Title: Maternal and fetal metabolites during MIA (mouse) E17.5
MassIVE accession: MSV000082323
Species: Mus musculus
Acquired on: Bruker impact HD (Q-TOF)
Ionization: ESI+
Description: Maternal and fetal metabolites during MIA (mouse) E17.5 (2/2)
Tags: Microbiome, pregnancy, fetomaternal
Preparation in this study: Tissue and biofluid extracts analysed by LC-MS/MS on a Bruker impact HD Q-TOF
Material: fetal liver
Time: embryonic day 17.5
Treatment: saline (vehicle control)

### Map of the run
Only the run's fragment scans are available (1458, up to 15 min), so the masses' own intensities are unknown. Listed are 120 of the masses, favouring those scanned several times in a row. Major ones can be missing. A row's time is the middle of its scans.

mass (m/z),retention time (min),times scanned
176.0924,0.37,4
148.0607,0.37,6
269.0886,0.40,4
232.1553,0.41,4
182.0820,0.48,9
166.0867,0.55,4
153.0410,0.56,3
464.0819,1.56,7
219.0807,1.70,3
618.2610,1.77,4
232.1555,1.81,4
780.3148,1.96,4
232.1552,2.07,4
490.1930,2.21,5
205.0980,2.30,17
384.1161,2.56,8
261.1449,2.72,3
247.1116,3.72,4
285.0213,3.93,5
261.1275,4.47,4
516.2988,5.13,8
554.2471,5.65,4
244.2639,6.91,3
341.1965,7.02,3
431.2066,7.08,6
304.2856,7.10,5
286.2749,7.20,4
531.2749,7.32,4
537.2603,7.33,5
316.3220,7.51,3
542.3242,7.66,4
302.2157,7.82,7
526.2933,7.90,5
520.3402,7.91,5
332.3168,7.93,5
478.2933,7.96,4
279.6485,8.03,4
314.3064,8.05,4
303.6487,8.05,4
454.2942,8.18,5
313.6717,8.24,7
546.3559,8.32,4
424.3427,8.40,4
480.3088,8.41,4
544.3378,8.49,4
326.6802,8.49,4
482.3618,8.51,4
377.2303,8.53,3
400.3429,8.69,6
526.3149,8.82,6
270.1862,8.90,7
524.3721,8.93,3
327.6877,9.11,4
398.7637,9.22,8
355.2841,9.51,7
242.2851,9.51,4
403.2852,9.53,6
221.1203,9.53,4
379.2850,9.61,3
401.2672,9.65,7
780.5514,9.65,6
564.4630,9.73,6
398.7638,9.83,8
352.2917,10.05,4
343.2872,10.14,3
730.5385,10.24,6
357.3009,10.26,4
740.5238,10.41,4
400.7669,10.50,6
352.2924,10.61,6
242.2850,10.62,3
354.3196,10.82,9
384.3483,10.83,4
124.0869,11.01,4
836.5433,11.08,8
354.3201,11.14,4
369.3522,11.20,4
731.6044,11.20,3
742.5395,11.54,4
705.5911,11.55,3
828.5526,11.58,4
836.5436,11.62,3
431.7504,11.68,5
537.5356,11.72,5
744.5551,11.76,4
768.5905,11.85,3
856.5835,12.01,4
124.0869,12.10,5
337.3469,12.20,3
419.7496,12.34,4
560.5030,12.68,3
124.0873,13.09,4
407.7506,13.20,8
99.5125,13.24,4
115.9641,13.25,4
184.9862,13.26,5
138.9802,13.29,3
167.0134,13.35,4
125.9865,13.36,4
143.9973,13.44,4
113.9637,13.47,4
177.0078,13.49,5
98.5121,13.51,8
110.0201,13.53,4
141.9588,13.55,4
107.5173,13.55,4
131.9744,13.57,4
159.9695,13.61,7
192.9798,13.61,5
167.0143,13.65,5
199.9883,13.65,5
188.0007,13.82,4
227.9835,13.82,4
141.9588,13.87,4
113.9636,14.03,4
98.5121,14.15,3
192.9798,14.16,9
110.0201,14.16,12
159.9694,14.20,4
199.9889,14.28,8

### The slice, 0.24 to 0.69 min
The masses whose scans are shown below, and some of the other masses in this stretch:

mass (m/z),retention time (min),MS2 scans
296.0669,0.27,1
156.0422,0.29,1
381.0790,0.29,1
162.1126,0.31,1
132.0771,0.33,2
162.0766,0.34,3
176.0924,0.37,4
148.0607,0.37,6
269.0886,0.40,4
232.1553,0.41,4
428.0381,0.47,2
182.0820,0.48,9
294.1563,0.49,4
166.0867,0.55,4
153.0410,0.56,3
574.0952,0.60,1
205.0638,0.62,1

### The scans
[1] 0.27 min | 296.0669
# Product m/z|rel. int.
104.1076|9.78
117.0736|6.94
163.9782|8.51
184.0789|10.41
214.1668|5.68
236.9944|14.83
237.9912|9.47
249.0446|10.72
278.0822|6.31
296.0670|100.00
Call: Neutral losses: C3H9N to 236.9944. Best ion formula, uncertain: C8H20KNO6P+. This scan alone may not settle the call.

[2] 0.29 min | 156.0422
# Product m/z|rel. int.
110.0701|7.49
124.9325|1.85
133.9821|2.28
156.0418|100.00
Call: Best ion formula, uncertain: C3H11NO4P+.

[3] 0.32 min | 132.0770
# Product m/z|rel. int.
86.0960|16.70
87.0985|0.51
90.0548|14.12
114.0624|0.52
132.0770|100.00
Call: The ion is C4H10N3O2+.

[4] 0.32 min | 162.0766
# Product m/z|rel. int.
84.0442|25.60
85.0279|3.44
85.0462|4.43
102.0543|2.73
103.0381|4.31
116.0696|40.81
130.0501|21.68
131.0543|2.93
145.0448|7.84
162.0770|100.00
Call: Neutral losses: CH4O to 130.0501. Fragments: 130.0501 C5H8NO3+, 116.0696 C5H10NO2+, 103.0381 C4H7O3+, 84.0442 C4H6NO+. [M+H]+ of C6H11NO4, probably Glutamic acid gamma methyl ester, COC(=O)CCC(N)C(=O)O. Likely class: Carboxylic acids and derivatives.
Candidates for C6H11NO4 [M+H]+, with the chance of each: Glutamic acid gamma methyl ester, COC(=O)CCC(N)C(=O)O: 0.83 | other: 0.17

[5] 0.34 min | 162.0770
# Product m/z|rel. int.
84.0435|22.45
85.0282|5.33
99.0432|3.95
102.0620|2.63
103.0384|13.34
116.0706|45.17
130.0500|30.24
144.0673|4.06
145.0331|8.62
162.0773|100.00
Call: Assigned ions: 130.0500 C5H8NO3+, 116.0706 C5H10NO2+. Likely formula C6H11NO4 ([M+H]+, ion C6H12NO4+). Likely class: Carboxylic acids and derivatives.

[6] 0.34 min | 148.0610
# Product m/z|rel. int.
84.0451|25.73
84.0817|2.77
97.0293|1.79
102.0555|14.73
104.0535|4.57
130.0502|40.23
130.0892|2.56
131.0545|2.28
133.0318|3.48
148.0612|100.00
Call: Fragment formulas: 130.0502 C5H8NO3+, 102.0555 C4H8NO2+, 84.0451 C4H6NO+. C5H9NO4, seen as [M+H]+; assigned to glutamic acid, NC(CCC(=O)O)C(=O)O.
Candidates for C5H9NO4 [M+H]+, with the chance of each: glutamic acid, NC(CCC(=O)O)C(=O)O: 0.94 | other: 0.06

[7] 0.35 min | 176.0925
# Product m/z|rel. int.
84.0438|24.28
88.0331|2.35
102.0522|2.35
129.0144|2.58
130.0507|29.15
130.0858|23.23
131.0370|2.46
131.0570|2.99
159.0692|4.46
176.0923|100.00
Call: Neutral losses: C2H6O to 130.0507. Fragment formulas: 130.0858 C6H12NO2+, 130.0507 C5H8NO3+, 84.0438 C4H6NO+. [M+H]+ of C7H13NO4, probably Poly(gamma-ethyl L-glutamate), CCOC(=O)CCC(N)C(=O)O. Likely class: Carboxylic acids and derivatives.
Candidates for C7H13NO4 [M+H]+, with the chance of each: Poly(gamma-ethyl L-glutamate), CCOC(=O)CCC(N)C(=O)O: 0.74 | other: 0.26

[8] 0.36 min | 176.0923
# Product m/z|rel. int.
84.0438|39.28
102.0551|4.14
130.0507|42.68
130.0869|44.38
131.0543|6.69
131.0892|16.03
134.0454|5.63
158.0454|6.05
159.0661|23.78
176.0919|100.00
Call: Neutral losses: NH3 to 159.0661, C3H6 to 134.0454, CH2O2 to 130.0869, C2H6O to 130.0507. [M+H]+ of C7H13NO4; best candidate, uncertain: Poly(gamma-ethyl L-glutamate), CCOC(=O)CCC(N)C(=O)O. Likely class: Carboxylic acids and derivatives.
Candidates for C7H13NO4 [M+H]+, with the chance of each: Poly(gamma-ethyl L-glutamate), CCOC(=O)CCC(N)C(=O)O: 0.66 | other: 0.34

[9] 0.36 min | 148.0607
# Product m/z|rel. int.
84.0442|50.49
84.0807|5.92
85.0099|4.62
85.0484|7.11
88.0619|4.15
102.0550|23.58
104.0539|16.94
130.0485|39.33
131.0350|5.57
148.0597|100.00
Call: Neutral losses: NH3 to 131.0350, CH2O2 to 102.0550, CH2O2 + H2O to 84.0442. [M+H]+ of C5H9NO4, probably glutamic acid, NC(CCC(=O)O)C(=O)O. Likely class: Carboxylic acids and derivatives. This scan alone may not settle the call.
Candidates for C5H9NO4 [M+H]+, with the chance of each: glutamic acid, NC(CCC(=O)O)C(=O)O: 0.88 | other: 0.12

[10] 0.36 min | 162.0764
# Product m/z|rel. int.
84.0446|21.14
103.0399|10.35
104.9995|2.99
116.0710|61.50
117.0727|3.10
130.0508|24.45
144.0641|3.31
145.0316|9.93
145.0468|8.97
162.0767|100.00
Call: Neutral losses: CH4O to 130.0508, CH2O2 to 116.0710. [M+H]+ of C6H11NO4, probably Glutamic acid gamma methyl ester, COC(=O)CCC(N)C(=O)O. Likely class: Carboxylic acids and derivatives. This scan alone may not settle the call.
Candidates for C6H11NO4 [M+H]+, with the chance of each: Glutamic acid gamma methyl ester, COC(=O)CCC(N)C(=O)O: 0.80 | other: 0.20

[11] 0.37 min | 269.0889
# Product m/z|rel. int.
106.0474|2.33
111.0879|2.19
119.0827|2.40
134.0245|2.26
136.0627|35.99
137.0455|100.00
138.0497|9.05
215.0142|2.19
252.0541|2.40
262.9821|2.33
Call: Neutral losses: C5H8O4 to 137.0455. [M+H]+ of C10H12N4O5, probably Inosine, O=c1nc[nH]c2c1ncn2C1OC(CO)C(O)C1O. Likely class: Purine nucleosides.
Candidates for C10H12N4O5 [M+H]+, with the chance of each: Inosine, O=c1nc[nH]c2c1ncn2C1OC(CO)C(O)C1O: 0.89 | other: 0.11

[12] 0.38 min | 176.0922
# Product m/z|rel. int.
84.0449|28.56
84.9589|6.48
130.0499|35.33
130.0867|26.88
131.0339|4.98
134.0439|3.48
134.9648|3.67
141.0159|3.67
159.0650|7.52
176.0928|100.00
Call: Neutral losses: NH3 to 159.0650, C2H7N to 131.0339, CH2O2 to 130.0867, C2H6O to 130.0499. Peaks explained: 159.0650 C7H11O4+, 134.0439 C4H8NO4+, 131.0339 C5H7O4+, 130.0867 C6H12NO2+, 130.0499 C5H8NO3+, 84.0449 C4H6NO+. [M+H]+ of C7H13NO4, probably Poly(gamma-ethyl L-glutamate), CCOC(=O)CCC(N)C(=O)O. Likely class: Carboxylic acids and derivatives.
Candidates for C7H13NO4 [M+H]+, with the chance of each: Poly(gamma-ethyl L-glutamate), CCOC(=O)CCC(N)C(=O)O: 0.72 | other: 0.28

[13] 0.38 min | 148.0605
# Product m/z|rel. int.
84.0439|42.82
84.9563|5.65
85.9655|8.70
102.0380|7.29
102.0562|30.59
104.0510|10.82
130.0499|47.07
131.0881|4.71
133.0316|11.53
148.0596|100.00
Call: Assigned product ions: 130.0499 C5H8NO3+, 102.0562 C4H8NO2+, 84.0439 C4H6NO+. C5H9NO4, seen as [M+H]+; assigned to glutamic acid, NC(CCC(=O)O)C(=O)O. Likely class: Carboxylic acids and derivatives.
Candidates for C5H9NO4 [M+H]+, with the chance of each: glutamic acid, NC(CCC(=O)O)C(=O)O: 0.92 | other: 0.08

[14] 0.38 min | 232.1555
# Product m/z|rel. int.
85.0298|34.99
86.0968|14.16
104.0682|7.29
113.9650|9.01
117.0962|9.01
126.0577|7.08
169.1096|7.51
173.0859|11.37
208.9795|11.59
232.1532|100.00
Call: Neutral losses: C6H10O4 to 86.0968. Fragments: 86.0968 C5H12N+, 85.0298 C4H5O2+. Best ion formula, uncertain: C11H22NO4+.

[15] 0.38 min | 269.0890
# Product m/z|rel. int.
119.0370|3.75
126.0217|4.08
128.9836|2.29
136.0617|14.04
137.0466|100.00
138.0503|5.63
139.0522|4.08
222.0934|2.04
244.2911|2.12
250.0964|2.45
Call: Neutral losses: C5H8O4 to 137.0466. [M+H]+ of C10H12N4O5, probably Inosine, O=c1nc[nH]c2c1ncn2C1OC(CO)C(O)C1O. Likely class: Purine nucleosides.
Candidates for C10H12N4O5 [M+H]+, with the chance of each: Inosine, O=c1nc[nH]c2c1ncn2C1OC(CO)C(O)C1O: 0.88 | other: 0.12

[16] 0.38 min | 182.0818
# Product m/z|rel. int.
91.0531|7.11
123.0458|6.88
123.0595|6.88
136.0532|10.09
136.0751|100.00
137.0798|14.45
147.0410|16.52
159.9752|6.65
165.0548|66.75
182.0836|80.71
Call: Neutral losses: NH3 to 165.0548. Candidate ion formulas, none certain: C9H12NO3+ 0.89. Top candidate: [M+H]+ of C9H11NO3. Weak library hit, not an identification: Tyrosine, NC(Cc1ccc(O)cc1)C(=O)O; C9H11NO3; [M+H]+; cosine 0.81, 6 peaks.

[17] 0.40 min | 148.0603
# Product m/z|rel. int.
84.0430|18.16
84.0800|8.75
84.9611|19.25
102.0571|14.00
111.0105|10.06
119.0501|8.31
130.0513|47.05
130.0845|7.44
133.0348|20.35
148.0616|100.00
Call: The ion is C5H10NO4+. This scan alone may not settle the call.

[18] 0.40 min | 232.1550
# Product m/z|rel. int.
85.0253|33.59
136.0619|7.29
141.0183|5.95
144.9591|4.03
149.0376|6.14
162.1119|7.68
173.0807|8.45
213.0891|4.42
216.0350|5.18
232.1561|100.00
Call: Neutral losses: C3H9N to 173.0807. Best ion formula, uncertain: C11H22NO4+.

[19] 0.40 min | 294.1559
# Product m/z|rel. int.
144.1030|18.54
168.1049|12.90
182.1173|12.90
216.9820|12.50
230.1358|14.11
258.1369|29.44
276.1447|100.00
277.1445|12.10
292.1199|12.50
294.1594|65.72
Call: Neutral losses: H2O to 276.1447. By mass alone: 144.1030 C7H14NO2+. Candidate ion formulas, none certain: C12H24NO7+ 0.44. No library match.

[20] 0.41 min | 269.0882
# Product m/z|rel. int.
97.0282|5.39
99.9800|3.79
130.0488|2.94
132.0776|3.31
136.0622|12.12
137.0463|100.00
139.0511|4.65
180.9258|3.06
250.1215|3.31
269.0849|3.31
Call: Neutral losses: C5H8O4 to 137.0463. Assigned product ions: 137.0463 C5H5N4O+, 97.0282 C5H5O2+. [M+H]+ of C10H12N4O5, probably Inosine, O=c1nc[nH]c2c1ncn2C1OC(CO)C(O)C1O. Likely class: Purine nucleosides.
Candidates for C10H12N4O5 [M+H]+, with the chance of each: Inosine, O=c1nc[nH]c2c1ncn2C1OC(CO)C(O)C1O: 0.88 | other: 0.12

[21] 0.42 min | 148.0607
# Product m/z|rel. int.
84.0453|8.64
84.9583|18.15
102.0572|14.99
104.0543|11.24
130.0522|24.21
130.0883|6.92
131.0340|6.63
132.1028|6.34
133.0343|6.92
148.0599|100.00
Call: Neutral losses: NH3 to 131.0340, CH2O2 + H2O to 84.0453. Likely formula C5H9NO4 ([M+H]+, ion C5H10NO4+).

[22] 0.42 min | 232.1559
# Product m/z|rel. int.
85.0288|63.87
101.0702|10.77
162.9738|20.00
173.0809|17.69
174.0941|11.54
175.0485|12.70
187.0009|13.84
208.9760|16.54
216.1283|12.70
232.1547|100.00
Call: The ion is C11H22NO4+. This scan alone may not settle the call.

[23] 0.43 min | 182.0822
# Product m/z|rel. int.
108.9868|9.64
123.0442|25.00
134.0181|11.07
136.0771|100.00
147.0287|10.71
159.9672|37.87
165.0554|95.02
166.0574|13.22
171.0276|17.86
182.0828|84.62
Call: Neutral losses: NH3 to 165.0554, CH2O2 to 136.0771. By mass alone: 136.0771 C8H10NO+. Possible markers: 136.0771 (tyrosine immonium). No confident formula. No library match.

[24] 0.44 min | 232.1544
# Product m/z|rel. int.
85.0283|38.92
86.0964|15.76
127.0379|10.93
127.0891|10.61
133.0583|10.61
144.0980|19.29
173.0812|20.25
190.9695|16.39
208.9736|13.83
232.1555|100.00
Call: Neutral losses: C3H9N to 173.0812, C6H10O4 to 86.0964. The ion is C11H22NO4+.

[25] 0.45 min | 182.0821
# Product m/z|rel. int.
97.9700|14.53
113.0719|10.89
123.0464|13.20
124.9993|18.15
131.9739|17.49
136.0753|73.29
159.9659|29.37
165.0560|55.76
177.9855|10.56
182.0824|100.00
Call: Neutral losses: NH3 to 165.0560. Likely formula C9H11NO3 ([M+H]+, ion C9H12NO3+).

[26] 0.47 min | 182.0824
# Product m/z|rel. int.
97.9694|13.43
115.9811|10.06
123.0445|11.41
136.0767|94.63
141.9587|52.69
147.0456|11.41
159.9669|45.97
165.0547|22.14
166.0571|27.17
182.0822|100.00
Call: Neutral losses: H2O + NH3 to 147.0456, CH2O2 to 136.0767. Peaks explained: 165.0547 C9H9O3+, 136.0767 C8H10NO+, 123.0445 C7H7O2+. C9H11NO3, seen as [M+H]+; assigned to Tyrosine, NC(Cc1ccc(O)cc1)C(=O)O.

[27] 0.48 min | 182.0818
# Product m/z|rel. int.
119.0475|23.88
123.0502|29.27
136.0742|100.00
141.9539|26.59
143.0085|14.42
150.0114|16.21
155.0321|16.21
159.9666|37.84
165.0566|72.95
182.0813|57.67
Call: Neutral losses: NH3 to 165.0566. The ion is C9H12NO3+.

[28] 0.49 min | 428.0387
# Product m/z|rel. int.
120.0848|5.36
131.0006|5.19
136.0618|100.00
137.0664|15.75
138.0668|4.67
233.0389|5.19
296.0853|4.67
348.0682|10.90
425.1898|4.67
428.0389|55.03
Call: [M+H]+ of C10H15N5O10P2: Adenosine 5'-diphosphate, Nc1ncnc2c1ncn2C1OC(COP(=O)(O)OP(=O)(O)O)C(O)C1O, or an isomer much like it. Likely class: Purine nucleotides.
Candidates for C10H15N5O10P2 [M+H]+, with the chance of each: Adenosine 5'-diphosphate, Nc1ncnc2c1ncn2C1OC(COP(=O)(O)OP(=O)(O)O)C(O)C1O: 0.42 | Adenosine 3',5'-diphosphate, Nc1ncnc2c1ncn2C1OC(COP(=O)(O)O)C(OP(=O)(O)O)C1O: 0.12 | Nc1ncnc2c1ncn2C1OC(COP(=O)(O)O)C(O)(P(=O)(O)O)C1O: 0.05 | N=c1ncn(P(=O)(O)O)c2c1ncn2C1OC(COP(=O)(O)O)C(O)C1O: 0.05 | adenosine-2'-5'-diphosphate, Nc1ncnc2c1ncn2C1OC(COP(=O)(O)O)C(O)C1OP(=O)(O)O: 0.03 | other: 0.33

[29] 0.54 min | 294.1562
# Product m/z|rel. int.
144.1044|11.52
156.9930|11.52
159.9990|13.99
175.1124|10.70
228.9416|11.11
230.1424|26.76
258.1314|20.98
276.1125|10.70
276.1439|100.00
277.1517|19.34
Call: Likely formula C12H23NO7 ([M+H]+, ion C12H24NO7+). This scan alone may not settle the call.

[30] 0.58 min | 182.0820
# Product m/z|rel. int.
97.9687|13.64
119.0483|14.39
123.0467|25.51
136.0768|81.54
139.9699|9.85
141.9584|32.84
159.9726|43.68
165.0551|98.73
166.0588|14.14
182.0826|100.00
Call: Assigned ions: 165.0551 C9H9O3+, 136.0768 C8H10NO+, 119.0483 C8H7O+. C9H11NO3, seen as [M+H]+; assigned to Tyrosine, NC(Cc1ccc(O)cc1)C(=O)O. Likely class: Carboxylic acids and derivatives.
Candidates for C9H11NO3 [M+H]+, with the chance of each: Tyrosine, NC(Cc1ccc(O)cc1)C(=O)O: 0.91 | other: 0.09

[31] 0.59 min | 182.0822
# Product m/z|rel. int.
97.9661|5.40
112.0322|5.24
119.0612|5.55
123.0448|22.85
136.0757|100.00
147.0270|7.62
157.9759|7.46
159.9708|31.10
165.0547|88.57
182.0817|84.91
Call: Neutral losses: NH3 to 165.0547, CH2O2 to 136.0757. By mass alone: 123.0448 C7H7O2+. No confident formula. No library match.

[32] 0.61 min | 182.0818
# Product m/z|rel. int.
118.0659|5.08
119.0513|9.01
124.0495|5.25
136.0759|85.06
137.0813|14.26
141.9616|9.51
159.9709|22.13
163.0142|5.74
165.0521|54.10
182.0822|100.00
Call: Neutral losses: CH2O2 to 136.0759. The ion is C9H12NO3+. This scan alone may not settle the call.

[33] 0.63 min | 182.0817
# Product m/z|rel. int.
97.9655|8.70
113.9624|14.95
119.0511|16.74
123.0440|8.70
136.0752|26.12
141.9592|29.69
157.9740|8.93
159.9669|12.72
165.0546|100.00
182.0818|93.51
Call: Neutral losses: NH3 to 165.0546, CH2O2 to 136.0752. [M+H]+ of C9H11NO3, probably Tyrosine, NC(Cc1ccc(O)cc1)C(=O)O. This scan alone may not settle the call.
Candidates for C9H11NO3 [M+H]+, with the chance of each: Tyrosine, NC(Cc1ccc(O)cc1)C(=O)O: 0.76 | other: 0.24

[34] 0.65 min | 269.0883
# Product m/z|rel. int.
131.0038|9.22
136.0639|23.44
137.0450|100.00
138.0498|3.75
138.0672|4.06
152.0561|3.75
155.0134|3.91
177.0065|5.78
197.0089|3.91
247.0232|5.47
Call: Neutral losses: C5H8O4 to 137.0450. [M+H]+ of C10H12N4O5, probably Inosine, O=c1nc[nH]c2c1ncn2C1OC(CO)C(O)C1O.
Candidates for C10H12N4O5 [M+H]+, with the chance of each: Inosine, O=c1nc[nH]c2c1ncn2C1OC(CO)C(O)C1O: 0.88 | other: 0.12

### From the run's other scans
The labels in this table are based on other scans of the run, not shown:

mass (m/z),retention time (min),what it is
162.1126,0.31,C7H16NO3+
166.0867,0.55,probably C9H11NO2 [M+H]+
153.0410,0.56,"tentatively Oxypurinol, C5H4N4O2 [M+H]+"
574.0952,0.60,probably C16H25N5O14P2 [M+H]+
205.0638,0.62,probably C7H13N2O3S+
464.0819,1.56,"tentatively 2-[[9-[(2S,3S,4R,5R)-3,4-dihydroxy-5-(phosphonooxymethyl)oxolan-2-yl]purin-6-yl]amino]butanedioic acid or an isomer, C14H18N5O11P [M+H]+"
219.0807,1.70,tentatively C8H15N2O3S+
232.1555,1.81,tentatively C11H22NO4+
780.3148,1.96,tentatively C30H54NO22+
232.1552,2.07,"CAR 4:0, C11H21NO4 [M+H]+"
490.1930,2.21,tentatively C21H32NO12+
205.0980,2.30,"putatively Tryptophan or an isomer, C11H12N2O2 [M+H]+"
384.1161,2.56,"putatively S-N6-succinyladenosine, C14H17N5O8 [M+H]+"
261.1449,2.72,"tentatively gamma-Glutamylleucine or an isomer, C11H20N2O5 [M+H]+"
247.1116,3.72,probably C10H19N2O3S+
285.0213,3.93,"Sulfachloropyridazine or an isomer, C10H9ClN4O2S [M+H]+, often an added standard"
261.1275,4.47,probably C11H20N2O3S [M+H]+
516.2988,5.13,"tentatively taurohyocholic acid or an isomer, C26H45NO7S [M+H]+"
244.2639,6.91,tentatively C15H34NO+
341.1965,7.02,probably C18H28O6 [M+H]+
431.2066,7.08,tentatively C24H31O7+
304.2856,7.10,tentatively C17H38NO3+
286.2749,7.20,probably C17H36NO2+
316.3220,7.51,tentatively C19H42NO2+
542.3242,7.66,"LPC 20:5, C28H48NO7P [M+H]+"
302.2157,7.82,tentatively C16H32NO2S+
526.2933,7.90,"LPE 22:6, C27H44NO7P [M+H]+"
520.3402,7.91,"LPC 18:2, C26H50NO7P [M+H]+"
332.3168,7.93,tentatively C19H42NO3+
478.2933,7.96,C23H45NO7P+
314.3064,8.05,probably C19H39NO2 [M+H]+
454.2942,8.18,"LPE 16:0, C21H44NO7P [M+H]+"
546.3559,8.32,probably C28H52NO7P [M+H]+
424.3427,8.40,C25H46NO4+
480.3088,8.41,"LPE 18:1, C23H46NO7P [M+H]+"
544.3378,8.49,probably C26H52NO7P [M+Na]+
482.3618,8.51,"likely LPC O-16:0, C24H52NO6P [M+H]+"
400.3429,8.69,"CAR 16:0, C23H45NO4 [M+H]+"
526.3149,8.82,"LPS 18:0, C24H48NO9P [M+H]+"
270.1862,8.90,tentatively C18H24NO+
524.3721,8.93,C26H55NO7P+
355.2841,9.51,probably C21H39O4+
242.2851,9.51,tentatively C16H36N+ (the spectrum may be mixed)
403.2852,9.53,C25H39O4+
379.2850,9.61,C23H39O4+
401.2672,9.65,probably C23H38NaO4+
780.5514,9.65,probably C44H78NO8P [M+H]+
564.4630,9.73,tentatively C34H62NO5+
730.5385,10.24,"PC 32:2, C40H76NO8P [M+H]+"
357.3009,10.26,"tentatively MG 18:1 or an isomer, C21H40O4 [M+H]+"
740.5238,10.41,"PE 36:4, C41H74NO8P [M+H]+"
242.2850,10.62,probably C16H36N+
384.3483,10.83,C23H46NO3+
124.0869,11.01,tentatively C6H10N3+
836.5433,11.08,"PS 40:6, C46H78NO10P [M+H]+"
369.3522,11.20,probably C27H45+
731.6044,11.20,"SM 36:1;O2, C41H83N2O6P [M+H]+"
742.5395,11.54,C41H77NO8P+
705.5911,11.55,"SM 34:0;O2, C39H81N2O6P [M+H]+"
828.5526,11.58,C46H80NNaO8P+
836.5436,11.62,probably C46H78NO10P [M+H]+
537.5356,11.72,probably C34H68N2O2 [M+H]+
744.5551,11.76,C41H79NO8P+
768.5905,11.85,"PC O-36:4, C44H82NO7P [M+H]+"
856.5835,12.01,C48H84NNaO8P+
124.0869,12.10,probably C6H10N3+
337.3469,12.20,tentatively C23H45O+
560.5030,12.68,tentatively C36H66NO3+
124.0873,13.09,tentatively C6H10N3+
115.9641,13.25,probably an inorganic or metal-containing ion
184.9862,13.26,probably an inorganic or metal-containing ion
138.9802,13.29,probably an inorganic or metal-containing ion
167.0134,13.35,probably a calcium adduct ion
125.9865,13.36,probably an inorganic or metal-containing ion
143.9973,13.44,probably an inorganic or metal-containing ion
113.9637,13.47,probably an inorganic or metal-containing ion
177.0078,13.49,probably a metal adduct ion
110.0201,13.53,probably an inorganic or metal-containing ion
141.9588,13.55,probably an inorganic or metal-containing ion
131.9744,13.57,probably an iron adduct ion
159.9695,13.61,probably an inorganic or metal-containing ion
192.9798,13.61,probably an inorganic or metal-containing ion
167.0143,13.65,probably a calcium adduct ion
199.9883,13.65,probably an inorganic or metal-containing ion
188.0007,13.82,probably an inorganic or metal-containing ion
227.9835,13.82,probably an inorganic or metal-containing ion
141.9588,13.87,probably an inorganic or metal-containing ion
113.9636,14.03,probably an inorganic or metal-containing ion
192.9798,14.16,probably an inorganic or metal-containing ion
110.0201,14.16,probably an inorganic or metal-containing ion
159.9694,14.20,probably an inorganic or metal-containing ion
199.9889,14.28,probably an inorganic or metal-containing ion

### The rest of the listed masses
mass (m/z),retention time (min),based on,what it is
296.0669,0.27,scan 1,tentatively C8H20KNO6P+
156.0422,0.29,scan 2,tentatively C3H11NO4P+
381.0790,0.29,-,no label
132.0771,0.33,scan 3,probably C4H10N3O2+
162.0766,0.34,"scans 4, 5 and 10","likely Glutamic acid gamma methyl ester, C6H11NO4 [M+H]+"
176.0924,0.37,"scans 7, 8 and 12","likely Poly(gamma-ethyl L-glutamate), C7H13NO4 [M+H]+"
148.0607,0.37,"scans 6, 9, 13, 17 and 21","glutamic acid, C5H9NO4 [M+H]+"
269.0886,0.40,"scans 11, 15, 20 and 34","likely Inosine, C10H12N4O5 [M+H]+"
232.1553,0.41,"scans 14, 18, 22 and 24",tentatively C11H22NO4+
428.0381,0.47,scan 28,"Adenosine 5'-diphosphate or an isomer, C10H15N5O10P2 [M+H]+"
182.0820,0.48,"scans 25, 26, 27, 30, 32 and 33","likely Tyrosine, C9H11NO3 [M+H]+"
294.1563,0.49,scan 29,probably C12H23NO7 [M+H]+
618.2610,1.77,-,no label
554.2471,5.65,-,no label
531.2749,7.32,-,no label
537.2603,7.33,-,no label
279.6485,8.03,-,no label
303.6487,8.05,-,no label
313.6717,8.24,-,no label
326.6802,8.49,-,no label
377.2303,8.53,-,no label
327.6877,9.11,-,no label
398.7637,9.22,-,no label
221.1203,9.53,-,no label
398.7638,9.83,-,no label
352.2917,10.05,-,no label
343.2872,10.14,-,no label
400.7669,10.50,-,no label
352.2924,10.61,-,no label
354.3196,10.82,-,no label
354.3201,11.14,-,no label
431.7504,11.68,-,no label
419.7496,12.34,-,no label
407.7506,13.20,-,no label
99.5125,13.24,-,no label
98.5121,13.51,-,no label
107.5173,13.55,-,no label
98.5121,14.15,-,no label